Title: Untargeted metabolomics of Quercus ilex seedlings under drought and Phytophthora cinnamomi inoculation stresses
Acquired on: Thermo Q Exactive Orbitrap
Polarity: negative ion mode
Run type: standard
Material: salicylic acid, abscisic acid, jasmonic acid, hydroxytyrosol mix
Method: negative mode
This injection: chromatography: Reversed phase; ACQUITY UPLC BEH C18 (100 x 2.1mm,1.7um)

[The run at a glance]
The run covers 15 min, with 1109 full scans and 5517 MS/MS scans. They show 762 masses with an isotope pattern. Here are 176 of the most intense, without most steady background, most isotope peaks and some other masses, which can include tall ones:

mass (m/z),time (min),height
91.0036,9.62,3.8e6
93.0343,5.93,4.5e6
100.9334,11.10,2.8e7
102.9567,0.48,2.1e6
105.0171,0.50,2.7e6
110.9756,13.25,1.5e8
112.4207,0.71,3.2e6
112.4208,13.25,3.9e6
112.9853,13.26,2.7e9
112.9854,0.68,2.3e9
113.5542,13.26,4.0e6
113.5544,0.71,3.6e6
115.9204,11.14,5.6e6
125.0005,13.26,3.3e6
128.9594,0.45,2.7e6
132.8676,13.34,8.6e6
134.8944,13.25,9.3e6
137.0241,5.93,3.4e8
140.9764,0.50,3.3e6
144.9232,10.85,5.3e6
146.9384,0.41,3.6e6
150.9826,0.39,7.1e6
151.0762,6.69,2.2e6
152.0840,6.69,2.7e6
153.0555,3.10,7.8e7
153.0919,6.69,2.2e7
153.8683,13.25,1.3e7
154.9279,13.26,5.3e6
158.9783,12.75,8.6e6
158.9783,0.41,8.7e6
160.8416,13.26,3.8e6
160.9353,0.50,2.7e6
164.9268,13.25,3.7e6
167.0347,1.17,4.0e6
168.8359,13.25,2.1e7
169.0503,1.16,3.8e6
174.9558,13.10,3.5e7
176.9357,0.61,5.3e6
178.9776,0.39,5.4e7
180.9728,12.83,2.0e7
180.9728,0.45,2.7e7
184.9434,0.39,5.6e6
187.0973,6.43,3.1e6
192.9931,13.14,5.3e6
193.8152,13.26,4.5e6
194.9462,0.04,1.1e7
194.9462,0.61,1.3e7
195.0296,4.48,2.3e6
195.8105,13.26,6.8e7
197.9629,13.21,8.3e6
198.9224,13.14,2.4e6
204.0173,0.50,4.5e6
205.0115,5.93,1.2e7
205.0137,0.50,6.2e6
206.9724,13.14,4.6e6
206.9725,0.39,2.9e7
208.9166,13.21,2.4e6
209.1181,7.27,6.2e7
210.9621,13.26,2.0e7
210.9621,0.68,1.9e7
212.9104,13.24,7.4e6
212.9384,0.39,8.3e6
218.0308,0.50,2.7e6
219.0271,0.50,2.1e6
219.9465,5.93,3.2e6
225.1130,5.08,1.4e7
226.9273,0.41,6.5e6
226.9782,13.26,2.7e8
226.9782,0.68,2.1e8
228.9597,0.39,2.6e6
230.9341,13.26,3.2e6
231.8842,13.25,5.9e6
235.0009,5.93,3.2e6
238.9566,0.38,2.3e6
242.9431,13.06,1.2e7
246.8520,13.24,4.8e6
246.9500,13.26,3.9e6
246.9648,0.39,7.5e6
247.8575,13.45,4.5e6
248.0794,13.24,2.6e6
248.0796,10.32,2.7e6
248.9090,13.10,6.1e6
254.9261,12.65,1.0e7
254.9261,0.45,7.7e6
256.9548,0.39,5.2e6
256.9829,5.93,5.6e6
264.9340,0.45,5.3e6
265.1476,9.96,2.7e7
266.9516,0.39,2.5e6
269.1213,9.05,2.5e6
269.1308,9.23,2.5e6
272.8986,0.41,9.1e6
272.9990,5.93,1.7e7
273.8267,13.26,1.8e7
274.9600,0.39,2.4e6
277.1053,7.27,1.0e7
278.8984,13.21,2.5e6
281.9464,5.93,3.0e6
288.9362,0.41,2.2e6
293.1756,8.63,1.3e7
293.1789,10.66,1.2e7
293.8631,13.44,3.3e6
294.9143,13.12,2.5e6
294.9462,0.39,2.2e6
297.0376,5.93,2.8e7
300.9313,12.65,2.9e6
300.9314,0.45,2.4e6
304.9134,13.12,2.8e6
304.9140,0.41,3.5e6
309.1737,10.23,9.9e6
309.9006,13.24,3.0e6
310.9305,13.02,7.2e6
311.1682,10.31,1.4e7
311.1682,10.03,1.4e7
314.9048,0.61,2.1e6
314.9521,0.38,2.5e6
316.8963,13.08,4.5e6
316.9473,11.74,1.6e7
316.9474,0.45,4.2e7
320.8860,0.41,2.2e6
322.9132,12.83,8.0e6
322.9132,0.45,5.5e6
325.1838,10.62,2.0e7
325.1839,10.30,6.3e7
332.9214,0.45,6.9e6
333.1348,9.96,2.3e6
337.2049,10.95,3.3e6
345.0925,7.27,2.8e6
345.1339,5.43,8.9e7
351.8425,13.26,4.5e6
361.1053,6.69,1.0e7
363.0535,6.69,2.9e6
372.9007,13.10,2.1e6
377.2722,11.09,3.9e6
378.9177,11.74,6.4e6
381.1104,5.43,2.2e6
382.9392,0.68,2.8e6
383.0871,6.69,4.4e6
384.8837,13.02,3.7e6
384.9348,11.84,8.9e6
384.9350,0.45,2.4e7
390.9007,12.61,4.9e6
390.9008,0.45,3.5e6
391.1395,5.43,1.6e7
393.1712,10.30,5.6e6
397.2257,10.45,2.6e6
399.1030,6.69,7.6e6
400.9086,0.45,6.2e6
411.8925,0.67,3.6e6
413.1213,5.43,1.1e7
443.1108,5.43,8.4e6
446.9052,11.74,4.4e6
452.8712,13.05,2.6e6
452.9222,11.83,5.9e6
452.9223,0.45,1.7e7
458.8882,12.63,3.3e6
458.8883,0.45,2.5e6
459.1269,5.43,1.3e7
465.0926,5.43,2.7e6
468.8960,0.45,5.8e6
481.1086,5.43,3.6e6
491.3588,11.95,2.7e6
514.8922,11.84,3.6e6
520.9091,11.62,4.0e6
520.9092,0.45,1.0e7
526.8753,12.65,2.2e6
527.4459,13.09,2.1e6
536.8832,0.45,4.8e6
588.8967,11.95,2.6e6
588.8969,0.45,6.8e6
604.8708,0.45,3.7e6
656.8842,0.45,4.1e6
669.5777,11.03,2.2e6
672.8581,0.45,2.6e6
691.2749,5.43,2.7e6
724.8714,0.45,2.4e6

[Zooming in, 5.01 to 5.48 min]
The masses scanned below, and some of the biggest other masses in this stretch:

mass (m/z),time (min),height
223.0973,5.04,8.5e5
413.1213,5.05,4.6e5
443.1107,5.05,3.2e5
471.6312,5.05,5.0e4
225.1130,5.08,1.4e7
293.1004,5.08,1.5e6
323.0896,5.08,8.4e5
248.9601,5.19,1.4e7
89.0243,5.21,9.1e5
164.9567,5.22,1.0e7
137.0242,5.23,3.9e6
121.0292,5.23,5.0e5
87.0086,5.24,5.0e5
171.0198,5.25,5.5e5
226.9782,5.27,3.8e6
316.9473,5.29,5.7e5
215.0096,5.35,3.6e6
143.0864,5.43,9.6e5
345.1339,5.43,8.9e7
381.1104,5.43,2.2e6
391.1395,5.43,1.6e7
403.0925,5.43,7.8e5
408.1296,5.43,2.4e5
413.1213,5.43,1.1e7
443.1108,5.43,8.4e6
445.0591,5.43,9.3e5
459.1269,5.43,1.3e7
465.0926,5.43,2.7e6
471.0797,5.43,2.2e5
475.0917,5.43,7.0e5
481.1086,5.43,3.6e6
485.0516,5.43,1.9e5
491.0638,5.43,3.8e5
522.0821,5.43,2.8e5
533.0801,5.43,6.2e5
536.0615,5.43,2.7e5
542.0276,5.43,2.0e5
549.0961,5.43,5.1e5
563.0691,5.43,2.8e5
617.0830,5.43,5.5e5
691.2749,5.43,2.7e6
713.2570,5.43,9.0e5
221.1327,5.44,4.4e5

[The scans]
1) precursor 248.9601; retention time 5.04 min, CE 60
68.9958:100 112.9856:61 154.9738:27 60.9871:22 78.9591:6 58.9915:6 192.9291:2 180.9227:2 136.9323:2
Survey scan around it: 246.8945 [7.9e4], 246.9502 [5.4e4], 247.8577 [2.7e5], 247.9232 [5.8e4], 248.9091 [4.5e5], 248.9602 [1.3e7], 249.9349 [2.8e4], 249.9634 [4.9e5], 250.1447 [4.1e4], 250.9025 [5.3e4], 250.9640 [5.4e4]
Ion formula C4F6NaO4-; adduct and structure open. This ion alone may not settle the call.
Peak formulas, by exact mass: 68.9958 = CF3- (loss of C3F3NaO4); 112.9856 = C2F3O2- (loss of C2F3NaO2); 154.9738 = C2F4NaO2- (loss of C2F2O2)

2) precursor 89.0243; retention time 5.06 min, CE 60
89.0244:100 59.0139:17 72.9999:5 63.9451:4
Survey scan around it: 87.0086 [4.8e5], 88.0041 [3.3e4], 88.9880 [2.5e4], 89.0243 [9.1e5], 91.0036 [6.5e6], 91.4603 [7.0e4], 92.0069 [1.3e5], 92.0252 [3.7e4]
C3H5O3-; most likely C3H6O3 as [M-H]-. No structure assigned.
Peak formulas, by exact mass: 59.0139 = C2H3O2- (loss of CH2O); 89.0244 = C3H5O3- precursor
Structure candidates for C3H6O3 [M-H]-, most likely first: 3-hydroxypropionic acid, O=C(O)CCO, p=36%; 3-(hydroxymethyl)oxiran-2-ol, OCC1OC1O, p=10%; Methoxyacetic acid, COCC(=O)O, p=10%; none of these, p=44%

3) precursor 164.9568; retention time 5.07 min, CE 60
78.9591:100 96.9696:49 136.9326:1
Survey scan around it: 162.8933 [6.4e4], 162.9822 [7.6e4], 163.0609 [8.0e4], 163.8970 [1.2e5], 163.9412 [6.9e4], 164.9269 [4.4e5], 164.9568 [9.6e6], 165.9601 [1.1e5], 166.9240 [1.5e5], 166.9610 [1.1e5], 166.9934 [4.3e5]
Tentatively dihydroxymethyl dihydrogen phosphate, O=P(O)(O)OC(O)O or a related isomer (CH5O6P, [M+Na-2H]-). This ion alone may not settle the call.
Peak formulas, by exact mass: 78.9591 = O3P- (loss of CH3NaO3); 96.9696 = H2O4P- (loss of CHNaO2)

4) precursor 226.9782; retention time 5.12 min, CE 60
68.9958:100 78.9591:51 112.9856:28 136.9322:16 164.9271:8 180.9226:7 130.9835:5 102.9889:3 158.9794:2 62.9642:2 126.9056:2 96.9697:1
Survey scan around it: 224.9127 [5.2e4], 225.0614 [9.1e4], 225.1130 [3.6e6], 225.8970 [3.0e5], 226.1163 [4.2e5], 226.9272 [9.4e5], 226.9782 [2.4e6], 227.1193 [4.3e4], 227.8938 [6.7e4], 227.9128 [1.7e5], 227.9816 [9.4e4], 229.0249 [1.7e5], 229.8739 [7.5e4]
Ion formula C4HF6O4-; adduct and structure open. Class: Carboxylic acids and derivatives.
Peak formulas, by exact mass: 68.9958 = CF3- (loss of C3HF3O4); 112.9856 = C2F3O2- (loss of C2HF3O2)

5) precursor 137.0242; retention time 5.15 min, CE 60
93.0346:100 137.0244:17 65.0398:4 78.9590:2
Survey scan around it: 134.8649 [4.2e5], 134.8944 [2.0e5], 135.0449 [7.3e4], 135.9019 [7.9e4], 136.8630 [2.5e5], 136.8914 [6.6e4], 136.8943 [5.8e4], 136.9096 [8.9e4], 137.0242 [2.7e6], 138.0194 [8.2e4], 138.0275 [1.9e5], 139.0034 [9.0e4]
C7H5O3-; most likely C7H6O3 as [M-H]-. No structure assigned.
Peak formulas, by exact mass: 93.0346 = C6H5O- (loss of CO2); 137.0244 = C7H5O3- precursor
Structure candidates for C7H6O3 [M-H]-, most likely first: Salicylic acid, O=C(O)c1ccccc1O, p=26%; 4-Hydroxybenzoic acid, O=C(O)c1ccc(O)cc1, p=14%; O=C(O)C1=CC(=CO)C=C1, p=7%; 3-hydroxybenzoic acid, O=C(O)c1cccc(O)c1, p=6%; none of these, p=47%

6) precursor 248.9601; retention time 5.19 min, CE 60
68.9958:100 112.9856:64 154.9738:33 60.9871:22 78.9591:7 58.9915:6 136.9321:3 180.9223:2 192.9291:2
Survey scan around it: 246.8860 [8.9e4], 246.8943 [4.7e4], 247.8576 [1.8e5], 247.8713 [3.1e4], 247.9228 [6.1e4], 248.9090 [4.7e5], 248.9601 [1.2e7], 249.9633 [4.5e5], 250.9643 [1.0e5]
Ion formula C4F6NaO4-; adduct and structure open. This ion alone may not settle the call.
Peak formulas, by exact mass: 68.9958 = CF3- (loss of C3F3NaO4); 112.9856 = C2F3O2- (loss of C2F3NaO2); 154.9738 = C2F4NaO2- (loss of C2F2O2)

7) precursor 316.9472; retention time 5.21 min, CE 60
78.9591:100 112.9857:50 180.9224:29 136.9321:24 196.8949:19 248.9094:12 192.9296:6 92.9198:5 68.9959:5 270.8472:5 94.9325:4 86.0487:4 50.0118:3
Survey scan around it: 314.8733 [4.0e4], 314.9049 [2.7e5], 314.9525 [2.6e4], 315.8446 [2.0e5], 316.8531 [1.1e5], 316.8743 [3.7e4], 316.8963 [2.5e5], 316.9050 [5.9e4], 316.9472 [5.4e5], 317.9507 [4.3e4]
Likely inorganic or metal-containing ion.

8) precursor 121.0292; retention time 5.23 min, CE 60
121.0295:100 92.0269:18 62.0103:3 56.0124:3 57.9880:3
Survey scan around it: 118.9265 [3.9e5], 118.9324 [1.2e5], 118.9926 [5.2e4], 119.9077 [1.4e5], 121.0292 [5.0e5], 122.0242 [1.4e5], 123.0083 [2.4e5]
C7H5O2-; most likely C7H6O2 as [M-H]-. No structure assigned.
Peak formulas, by exact mass: 92.0269 = C6H4O-•; 121.0295 = C7H5O2- precursor
Structure candidates for C7H6O2 [M-H]-, most likely first: 4-hydroxybenzaldehyde, O=Cc1ccc(O)cc1, p=36%; 2-Hydroxybenzaldehyde, O=Cc1ccccc1O, p=13%; none of these, p=51%

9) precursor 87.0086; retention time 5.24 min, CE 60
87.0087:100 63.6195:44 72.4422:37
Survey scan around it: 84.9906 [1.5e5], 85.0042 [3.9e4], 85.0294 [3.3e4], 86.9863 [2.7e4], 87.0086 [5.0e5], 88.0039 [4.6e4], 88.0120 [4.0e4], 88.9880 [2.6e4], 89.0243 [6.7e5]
Tentative composition C3H3O3-. Possibly formed in the source.

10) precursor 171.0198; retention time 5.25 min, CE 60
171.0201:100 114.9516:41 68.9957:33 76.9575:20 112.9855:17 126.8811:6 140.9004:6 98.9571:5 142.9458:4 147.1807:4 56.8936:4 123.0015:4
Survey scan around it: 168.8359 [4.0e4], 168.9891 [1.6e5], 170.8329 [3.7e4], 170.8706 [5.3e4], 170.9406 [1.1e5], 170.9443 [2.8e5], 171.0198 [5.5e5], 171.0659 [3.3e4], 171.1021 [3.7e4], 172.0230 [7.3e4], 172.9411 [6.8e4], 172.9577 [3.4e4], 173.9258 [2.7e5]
Ion formula C9H3N2O2-; adduct and structure open. Possibly formed in the source. Some main peaks are unassigned, so the spectrum may be mixed. The spectrum may be mixed.

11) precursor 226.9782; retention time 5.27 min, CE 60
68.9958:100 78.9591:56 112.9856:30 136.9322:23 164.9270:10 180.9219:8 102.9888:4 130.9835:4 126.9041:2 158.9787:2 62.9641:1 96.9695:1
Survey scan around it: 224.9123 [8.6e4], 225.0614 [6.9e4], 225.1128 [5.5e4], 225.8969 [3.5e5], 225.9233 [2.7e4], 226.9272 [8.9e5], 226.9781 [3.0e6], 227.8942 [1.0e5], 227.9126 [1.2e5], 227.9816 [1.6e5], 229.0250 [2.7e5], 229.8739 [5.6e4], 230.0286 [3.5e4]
Ion formula C4HF6O4-; adduct and structure open. Class: Carboxylic acids and derivatives.
Peak formulas, by exact mass: 68.9958 = CF3- (loss of C3HF3O4); 112.9856 = C2F3O2- (loss of C2HF3O2)

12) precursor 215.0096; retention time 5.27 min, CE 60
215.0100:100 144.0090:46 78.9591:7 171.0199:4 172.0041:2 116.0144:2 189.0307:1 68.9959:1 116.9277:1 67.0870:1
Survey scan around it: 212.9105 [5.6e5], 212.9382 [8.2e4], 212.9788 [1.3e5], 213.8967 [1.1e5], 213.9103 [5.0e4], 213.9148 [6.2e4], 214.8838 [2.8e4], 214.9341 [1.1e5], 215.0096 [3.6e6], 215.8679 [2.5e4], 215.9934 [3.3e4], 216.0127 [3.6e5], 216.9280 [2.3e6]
C10H3N2O4-; most likely C10H4N2O4 as [M-H]-. No structure assigned.
Structure candidates for C10H4N2O4 [M-H]-, most likely first: pyrrolo[3,4-f]isoindole-1,3,5,7-tetrone, O=c1[nH]c(=O)c2cc3c(=O)[nH]c(=O)c3cc12, p=49%; pyrrolo[3,4-e]isoindole-1,3,6,8-tetrone, O=c1[nH]c(=O)c2c1ccc1c(=O)[nH]c(=O)c12, p=11%; 3,5-diiminofuro[3,4-f][2]benzofuran-1,7-dione, N=c1oc(=O)c2cc3c(=O)oc(=N)c3cc12, p=4%; none of these, p=36%

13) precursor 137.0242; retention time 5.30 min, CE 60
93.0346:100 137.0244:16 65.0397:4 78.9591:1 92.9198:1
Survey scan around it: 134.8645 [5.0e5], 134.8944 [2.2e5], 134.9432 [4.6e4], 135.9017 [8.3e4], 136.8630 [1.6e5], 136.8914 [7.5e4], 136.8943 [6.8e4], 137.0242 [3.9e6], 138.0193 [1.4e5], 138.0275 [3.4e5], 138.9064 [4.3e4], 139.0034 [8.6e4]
C7H5O3-; most likely C7H6O3 as [M-H]-. No structure assigned.
Peak formulas, by exact mass: 93.0346 = C6H5O- (loss of CO2); 137.0244 = C7H5O3- precursor
Structure candidates for C7H6O3 [M-H]-, most likely first: Salicylic acid, O=C(O)c1ccccc1O, p=33%; 4-Hydroxybenzoic acid, O=C(O)c1ccc(O)cc1, p=18%; none of these, p=49%

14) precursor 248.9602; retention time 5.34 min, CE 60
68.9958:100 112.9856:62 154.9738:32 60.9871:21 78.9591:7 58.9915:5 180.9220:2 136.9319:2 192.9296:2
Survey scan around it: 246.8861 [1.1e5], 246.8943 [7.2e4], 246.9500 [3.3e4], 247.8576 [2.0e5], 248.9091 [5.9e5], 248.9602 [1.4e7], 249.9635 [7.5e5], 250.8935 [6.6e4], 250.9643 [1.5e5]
Ion formula C4F6NaO4-; adduct and structure open. This ion alone may not settle the call.
Peak formulas, by exact mass: 68.9958 = CF3- (loss of C3F3NaO4); 112.9856 = C2F3O2- (loss of C2F3NaO2); 154.9738 = C2F4NaO2- (loss of C2F2O2)

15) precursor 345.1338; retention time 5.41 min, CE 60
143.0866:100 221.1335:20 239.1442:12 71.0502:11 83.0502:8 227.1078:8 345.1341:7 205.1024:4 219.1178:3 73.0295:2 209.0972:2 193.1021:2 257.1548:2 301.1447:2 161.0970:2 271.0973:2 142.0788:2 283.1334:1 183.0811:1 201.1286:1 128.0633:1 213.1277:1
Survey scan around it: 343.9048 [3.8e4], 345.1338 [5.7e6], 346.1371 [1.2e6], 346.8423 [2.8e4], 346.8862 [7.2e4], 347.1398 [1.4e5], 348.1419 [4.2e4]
Ion formula C19H21O6-; adduct and structure open.
Peak formulas, by exact mass: 71.0502 = C4H7O-; 83.0502 = C5H7O-; 143.0866 = C11H11-; 221.1335 = C17H17- (loss of C2H4O6); 227.1078 = C15H15O2- (loss of C4H6O4); 239.1442 = C17H19O- (loss of C2H2O5); 345.1341 = C19H21O6- precursor

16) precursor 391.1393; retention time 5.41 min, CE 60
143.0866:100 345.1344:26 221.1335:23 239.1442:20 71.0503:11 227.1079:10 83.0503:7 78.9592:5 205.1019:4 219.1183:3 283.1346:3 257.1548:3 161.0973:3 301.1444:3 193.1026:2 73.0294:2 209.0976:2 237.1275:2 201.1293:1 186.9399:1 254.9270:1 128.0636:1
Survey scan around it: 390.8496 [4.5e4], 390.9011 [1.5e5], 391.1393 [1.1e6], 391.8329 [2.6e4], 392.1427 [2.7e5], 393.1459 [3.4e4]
Appears at about the same time as scan 15, and the two masses fit one molecule, C19H22O6, as [M-H]- there and [M+HCOO]- here. So this ion is probably C20H23O8-.
Peak formulas, by exact mass: 71.0503 = C4H7O-; 83.0503 = C5H7O-; 143.0866 = C11H11-; 205.1019 = C16H13- (loss of C4H10O8); 221.1335 = C17H17- (loss of C3H6O8); 227.1079 = C15H15O2- (loss of C5H8O6); 239.1442 = C17H19O- (loss of C3H4O7); 345.1344 = C19H21O6- (loss of CH2O2)

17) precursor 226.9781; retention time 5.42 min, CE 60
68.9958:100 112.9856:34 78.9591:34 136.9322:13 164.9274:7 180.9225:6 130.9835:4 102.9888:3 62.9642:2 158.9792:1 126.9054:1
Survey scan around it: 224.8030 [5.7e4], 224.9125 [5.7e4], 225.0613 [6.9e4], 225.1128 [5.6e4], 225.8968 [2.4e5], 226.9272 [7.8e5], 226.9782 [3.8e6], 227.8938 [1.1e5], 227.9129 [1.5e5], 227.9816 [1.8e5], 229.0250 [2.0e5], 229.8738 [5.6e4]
Ion formula C4HF6O4-; adduct and structure open. Class: Carboxylic acids and derivatives.
Peak formulas, by exact mass: 68.9958 = CF3- (loss of C3HF3O4); 112.9856 = C2F3O2- (loss of C2HF3O2)

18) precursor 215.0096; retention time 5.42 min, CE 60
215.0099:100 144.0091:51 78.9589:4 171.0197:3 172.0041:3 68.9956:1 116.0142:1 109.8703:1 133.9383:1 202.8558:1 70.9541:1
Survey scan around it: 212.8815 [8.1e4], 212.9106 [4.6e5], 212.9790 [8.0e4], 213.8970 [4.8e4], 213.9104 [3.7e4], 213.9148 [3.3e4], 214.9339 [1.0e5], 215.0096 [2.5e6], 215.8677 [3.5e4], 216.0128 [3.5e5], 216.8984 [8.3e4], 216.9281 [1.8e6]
C10H3N2O4-; most likely C10H4N2O4 as [M-H]-. No structure assigned.
Structure candidates for C10H4N2O4 [M-H]-, most likely first: pyrrolo[3,4-f]isoindole-1,3,5,7-tetrone, O=c1[nH]c(=O)c2cc3c(=O)[nH]c(=O)c3cc12, p=49%; pyrrolo[3,4-e]isoindole-1,3,6,8-tetrone, O=c1[nH]c(=O)c2c1ccc1c(=O)[nH]c(=O)c12, p=11%; 3,5-diiminofuro[3,4-f][2]benzofuran-1,7-dione, N=c1oc(=O)c2cc3c(=O)oc(=N)c3cc12, p=4%; none of these, p=36%

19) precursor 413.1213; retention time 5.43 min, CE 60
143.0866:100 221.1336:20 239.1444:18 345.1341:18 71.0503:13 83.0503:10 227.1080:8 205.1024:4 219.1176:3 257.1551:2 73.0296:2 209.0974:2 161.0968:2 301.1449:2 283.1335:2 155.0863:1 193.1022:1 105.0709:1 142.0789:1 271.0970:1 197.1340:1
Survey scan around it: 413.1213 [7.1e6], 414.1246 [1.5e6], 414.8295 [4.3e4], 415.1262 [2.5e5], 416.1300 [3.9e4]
Elutes with scan 15, and together they fit one molecule, C19H22O6, as [M-H]- there and [M-H+HCOONa]- here. That would make the ion C20H22NaO8-.
Peak formulas, by exact mass: 71.0503 = C4H7O-; 83.0503 = C5H7O-; 143.0866 = C11H11-; 221.1336 = C17H17- (loss of C3H5NaO8); 227.1080 = C15H15O2- (loss of C5H7NaO6); 239.1444 = C17H19O- (loss of C3H3NaO7); 345.1341 = C19H21O6- (loss of CHNaO2)

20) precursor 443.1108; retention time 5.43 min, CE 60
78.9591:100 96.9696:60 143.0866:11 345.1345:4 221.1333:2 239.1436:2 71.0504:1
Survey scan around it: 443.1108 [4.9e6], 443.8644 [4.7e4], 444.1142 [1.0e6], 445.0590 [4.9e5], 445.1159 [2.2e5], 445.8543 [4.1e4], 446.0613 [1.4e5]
C19H24O10P-; most likely C19H25O10P as [M-H]-. No structure assigned.
Peak formulas, by exact mass: 78.9591 = O3P-; 96.9696 = H2O4P-; 143.0866 = C11H11-

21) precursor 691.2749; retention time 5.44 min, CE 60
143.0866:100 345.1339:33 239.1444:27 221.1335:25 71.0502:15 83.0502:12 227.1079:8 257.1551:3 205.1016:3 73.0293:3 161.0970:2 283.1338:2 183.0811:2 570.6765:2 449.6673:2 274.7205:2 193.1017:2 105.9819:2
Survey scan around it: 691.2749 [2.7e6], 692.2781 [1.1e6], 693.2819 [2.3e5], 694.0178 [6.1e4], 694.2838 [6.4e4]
Comes out with scan 19, and the two masses fit one molecule, C19H22O6, as [M-H+HCOONa]- there and [2M-H]- here. So this ion is probably C38H43O12-.
Peak formulas, by exact mass: 71.0502 = C4H7O-; 83.0502 = C5H7O-; 143.0866 = C11H11-; 221.1335 = C17H17-; 227.1079 = C15H15O2-; 239.1444 = C17H19O-; 345.1339 = C19H21O6-

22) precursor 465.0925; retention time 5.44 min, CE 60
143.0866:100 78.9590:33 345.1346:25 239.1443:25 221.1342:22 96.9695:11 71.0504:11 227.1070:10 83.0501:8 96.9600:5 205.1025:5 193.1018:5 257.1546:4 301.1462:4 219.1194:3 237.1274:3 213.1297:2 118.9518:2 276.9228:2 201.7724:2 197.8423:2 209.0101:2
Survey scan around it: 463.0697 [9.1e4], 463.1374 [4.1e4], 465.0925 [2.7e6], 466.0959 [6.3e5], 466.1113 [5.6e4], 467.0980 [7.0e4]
Elutes with scan 20, and together they fit one molecule, C19H25O10P, as [M-H]- there and [M+Na-2H]- here. The ion is then C19H23NaO10P-.
Peak formulas, by exact mass: 71.0504 = C4H7O-; 78.9590 = O3P-; 83.0501 = C5H7O-; 96.9695 = H2O4P-; 143.0866 = C11H11-; 193.1018 = C15H13-; 205.1025 = C16H13-; 221.1342 = C17H17-; 227.1070 = C15H15O2-; 239.1443 = C17H19O-

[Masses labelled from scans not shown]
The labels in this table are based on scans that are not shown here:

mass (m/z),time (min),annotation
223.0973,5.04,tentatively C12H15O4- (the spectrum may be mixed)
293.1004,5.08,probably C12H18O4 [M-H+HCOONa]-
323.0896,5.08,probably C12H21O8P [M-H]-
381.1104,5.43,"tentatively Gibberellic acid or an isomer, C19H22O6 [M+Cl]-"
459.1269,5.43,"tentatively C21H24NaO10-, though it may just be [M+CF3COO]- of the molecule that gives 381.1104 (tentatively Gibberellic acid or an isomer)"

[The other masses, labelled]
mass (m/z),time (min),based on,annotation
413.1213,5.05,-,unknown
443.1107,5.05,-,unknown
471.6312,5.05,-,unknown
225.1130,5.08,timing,probably [M-H]- of the molecule that gives 293.1004 (C12H18O4)
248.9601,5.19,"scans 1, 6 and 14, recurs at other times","probably C4F6NaO4- (perhaps background, or a peak's tail)"
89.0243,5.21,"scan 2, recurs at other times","probably C3H6O3 [M-H]- (perhaps background, or a peak's tail)"
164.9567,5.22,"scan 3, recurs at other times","tentatively dihydroxymethyl dihydrogen phosphate or an isomer, CH5O6P [M+Na-2H]- (perhaps background, or a peak's tail)"
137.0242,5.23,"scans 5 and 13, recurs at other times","probably C7H6O3 [M-H]- (perhaps background, or a peak's tail)"
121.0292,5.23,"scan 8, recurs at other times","probably C7H6O2 [M-H]- (perhaps background, or a peak's tail)"
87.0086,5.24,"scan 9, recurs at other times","tentatively C3H3O3- (perhaps background, or a peak's tail)"
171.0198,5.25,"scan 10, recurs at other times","probably C9H3N2O2- (the spectrum may be mixed) (perhaps background, or a peak's tail)"
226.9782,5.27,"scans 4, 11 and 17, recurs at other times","C4HF6O4- (perhaps background, or a peak's tail)"
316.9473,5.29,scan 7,probably an inorganic or metal-containing ion
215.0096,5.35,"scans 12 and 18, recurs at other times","probably C10H4N2O4 [M-H]- (perhaps background, or a peak's tail)"
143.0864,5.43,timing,probably an in-source fragment of the molecule that gives 443.1108 (C19H25O10P)
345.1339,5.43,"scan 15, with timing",probably [M-H]- of the molecule that gives 381.1104 (tentatively Gibberellic acid or an isomer)
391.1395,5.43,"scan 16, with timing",probably [M+HCOO]- of the molecule that gives 381.1104 (tentatively Gibberellic acid or an isomer)
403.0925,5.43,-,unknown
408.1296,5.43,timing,probably [M+NO3]- of the molecule that gives 381.1104 (tentatively Gibberellic acid or an isomer)
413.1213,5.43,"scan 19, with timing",probably [M-H+HCOONa]- of the molecule that gives 381.1104 (tentatively Gibberellic acid or an isomer)
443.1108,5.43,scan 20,probably C19H25O10P [M-H]-
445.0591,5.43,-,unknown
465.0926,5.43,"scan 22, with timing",probably [M+Na-2H]- of the molecule that gives 443.1108 (C19H25O10P)
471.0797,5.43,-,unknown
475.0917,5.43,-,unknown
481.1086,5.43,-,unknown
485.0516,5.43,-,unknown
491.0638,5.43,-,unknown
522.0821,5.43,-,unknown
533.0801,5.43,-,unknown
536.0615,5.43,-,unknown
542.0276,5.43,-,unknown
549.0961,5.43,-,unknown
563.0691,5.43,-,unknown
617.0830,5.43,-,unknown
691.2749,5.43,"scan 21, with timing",probably [2M-H]- of the molecule that gives 381.1104 (tentatively Gibberellic acid or an isomer)
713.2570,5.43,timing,probably [2M+Na-2H]- of the molecule that gives 381.1104 (tentatively Gibberellic acid or an isomer)
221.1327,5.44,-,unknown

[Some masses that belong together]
- At 5.08 min, 2 masses probably come from one molecule, C12H18O4: 293.1004 [M-H+HCOONa]- and 225.1130 [M-H]-.
- At 5.43 min, 7 masses probably come from one molecule, tentatively Gibberellic acid or an isomer (C19H22O6): 381.1104 [M+Cl]-, 345.1339 [M-H]-, 391.1395 [M+HCOO]-, 408.1296 [M+NO3]-, 413.1213 [M-H+HCOONa]-, 691.2749 [2M-H]- and 713.2570 [2M+Na-2H]-.
- At 5.43 min, 3 masses probably come from one molecule, C19H25O10P: 443.1108 [M-H]-, 465.0926 [M+Na-2H]- and 143.0864 fragment.